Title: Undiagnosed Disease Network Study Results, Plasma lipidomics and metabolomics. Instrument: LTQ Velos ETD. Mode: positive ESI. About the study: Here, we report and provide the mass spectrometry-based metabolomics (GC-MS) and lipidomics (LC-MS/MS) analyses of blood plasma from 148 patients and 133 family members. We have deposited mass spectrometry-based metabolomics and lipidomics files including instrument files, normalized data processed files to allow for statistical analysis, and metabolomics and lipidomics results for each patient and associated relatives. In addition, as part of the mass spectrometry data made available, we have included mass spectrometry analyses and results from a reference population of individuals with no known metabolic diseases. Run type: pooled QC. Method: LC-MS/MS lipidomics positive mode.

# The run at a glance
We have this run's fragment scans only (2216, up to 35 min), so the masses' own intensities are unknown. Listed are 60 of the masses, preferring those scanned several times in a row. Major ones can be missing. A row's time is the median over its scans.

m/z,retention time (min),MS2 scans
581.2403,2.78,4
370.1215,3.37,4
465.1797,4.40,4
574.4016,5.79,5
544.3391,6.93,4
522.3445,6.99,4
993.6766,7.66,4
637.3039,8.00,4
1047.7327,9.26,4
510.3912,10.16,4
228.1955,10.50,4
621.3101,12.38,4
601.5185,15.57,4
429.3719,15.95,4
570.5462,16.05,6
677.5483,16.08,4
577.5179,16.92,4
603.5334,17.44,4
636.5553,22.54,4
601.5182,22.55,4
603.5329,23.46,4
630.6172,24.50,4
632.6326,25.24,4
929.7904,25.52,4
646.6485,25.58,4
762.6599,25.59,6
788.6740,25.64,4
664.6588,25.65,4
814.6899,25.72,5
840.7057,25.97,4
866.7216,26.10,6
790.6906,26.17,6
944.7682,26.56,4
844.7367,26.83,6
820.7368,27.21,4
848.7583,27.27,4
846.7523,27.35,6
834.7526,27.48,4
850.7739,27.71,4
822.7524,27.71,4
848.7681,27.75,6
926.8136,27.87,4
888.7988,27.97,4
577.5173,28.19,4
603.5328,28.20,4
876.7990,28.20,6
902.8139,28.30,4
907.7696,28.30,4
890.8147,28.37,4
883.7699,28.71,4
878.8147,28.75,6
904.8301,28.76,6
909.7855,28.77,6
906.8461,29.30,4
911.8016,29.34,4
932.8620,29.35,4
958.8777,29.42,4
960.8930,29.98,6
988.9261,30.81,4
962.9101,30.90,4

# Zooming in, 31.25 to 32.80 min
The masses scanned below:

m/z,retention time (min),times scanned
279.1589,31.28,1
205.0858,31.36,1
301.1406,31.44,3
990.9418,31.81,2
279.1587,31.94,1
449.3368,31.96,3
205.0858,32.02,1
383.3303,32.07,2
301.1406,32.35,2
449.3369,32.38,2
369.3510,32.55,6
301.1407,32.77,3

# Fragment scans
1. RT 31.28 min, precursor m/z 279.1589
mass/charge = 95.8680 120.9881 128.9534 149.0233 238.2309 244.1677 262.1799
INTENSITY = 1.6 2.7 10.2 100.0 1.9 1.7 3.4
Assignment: Ion C16H23O4+, likely [M+H]+ of C16H22O4; structure open. Estimated probability 0.98. Class: Benzene and substituted derivatives.
Annotated peaks: 149.0233 C8H5O3+

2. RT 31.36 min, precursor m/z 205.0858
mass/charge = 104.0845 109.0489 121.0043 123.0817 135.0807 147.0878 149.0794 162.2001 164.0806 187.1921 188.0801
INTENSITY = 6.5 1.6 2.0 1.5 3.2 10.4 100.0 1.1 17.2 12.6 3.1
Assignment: Tentative composition C12H13O3+. A better scan would help confirm this. Some main peaks are unassigned, so the spectrum may be mixed.

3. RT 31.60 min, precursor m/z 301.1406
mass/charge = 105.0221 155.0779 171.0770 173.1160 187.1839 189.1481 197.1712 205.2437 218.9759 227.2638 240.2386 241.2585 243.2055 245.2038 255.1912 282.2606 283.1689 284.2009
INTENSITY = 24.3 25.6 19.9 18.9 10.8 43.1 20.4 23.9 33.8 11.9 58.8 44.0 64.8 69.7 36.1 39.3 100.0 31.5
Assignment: Tentative composition C16H22NaO4+. A better scan would help confirm this.

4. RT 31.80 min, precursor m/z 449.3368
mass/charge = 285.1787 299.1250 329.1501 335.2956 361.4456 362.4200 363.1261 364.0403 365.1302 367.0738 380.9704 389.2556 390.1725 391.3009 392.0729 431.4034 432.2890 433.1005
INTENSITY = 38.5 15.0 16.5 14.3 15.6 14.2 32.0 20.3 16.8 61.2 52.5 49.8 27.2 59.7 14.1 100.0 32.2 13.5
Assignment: Tentative composition C26H45N2O4+. A better scan would help confirm this. Some main peaks are unassigned, so the spectrum may be mixed.

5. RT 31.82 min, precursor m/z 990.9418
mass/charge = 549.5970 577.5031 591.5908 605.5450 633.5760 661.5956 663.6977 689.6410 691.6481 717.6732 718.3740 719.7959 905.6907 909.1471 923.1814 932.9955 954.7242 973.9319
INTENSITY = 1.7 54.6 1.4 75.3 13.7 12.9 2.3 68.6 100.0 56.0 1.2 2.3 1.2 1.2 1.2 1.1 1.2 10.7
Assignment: Composition C63H124NO6+; not identified further.

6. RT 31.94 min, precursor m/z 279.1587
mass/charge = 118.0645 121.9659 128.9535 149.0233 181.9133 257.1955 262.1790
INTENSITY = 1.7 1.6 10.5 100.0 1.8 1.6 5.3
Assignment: Ion C16H23O4+, likely [M+H]+ of C16H22O4; structure open. Estimated probability 0.98.
Annotated peaks: 149.0233 C8H5O3+

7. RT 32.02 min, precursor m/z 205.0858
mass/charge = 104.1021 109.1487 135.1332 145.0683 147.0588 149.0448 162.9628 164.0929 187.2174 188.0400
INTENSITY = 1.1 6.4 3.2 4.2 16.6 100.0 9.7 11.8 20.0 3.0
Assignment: Composition C12H13O3+; not identified further. A better scan would help confirm this. Some main peaks are unassigned, so the spectrum may be mixed.

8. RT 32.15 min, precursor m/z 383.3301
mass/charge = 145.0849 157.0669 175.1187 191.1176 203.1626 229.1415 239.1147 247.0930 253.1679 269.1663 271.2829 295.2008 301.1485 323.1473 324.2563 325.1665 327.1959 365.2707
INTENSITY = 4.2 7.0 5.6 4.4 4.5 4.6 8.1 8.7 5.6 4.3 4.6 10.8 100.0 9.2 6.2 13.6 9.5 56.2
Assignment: Tentative composition C27H43O+. A better scan would help confirm this. Some main peaks are unassigned, so the spectrum may be mixed.

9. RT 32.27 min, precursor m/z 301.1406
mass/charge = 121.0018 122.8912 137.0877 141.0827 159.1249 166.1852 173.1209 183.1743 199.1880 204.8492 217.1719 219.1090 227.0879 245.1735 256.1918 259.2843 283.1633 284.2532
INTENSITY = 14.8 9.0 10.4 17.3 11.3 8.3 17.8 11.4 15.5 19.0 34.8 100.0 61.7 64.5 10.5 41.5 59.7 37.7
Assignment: Tentative composition C16H22NaO4+. A better scan would help confirm this.

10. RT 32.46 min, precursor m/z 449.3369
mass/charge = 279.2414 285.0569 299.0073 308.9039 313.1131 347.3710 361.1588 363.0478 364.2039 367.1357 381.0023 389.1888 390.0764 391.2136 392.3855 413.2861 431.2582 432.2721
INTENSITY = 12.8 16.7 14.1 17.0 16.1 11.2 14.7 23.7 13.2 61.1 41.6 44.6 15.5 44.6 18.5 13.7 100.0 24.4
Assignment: Tentative composition C26H45N2O4+. A better scan would help confirm this. Some main peaks are unassigned, so the spectrum may be mixed.

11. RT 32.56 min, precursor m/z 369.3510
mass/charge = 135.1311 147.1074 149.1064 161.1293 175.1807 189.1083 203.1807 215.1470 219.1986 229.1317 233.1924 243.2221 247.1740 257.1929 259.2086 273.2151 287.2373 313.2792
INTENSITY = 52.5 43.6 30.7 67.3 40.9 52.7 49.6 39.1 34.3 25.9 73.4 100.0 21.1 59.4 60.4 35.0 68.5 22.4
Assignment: Composition C27H45+; not identified further. A better scan would help confirm this. Some main peaks are unassigned, so the spectrum may be mixed.

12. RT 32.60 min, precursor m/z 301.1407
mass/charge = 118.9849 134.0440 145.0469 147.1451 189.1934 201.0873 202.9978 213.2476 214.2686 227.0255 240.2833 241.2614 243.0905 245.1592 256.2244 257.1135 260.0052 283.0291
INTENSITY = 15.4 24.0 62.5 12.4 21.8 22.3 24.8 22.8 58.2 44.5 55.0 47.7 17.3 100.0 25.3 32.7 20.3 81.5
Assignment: Tentative composition C16H22NaO4+. A better scan would help confirm this.

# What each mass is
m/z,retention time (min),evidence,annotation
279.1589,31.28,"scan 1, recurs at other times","probably C16H22O4 [M+H]+ (perhaps background, or a peak's tail)"
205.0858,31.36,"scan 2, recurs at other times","tentatively C12H13O3+ (the spectrum may be mixed) (perhaps background, or a peak's tail)"
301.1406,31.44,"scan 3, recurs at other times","tentatively C16H22NaO4+ (perhaps background, or a peak's tail)"
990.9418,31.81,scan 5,probably C63H124NO6+
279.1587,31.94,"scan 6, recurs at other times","probably C16H22O4 [M+H]+ (perhaps background, or a peak's tail)"
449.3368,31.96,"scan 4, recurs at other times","tentatively C26H45N2O4+ (the spectrum may be mixed) (perhaps background, or a peak's tail)"
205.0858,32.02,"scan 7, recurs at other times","probably C12H13O3+ (the spectrum may be mixed) (perhaps background, or a peak's tail)"
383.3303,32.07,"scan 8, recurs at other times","tentatively C27H43O+ (the spectrum may be mixed) (perhaps background, or a peak's tail)"
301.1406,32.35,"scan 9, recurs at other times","tentatively C16H22NaO4+ (perhaps background, or a peak's tail)"
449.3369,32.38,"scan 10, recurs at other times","tentatively C26H45N2O4+ (the spectrum may be mixed) (perhaps background, or a peak's tail)"
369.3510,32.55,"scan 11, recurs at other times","probably C27H45+ (the spectrum may be mixed) (perhaps background, or a peak's tail)"
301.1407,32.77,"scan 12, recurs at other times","tentatively C16H22NaO4+ (perhaps background, or a peak's tail)"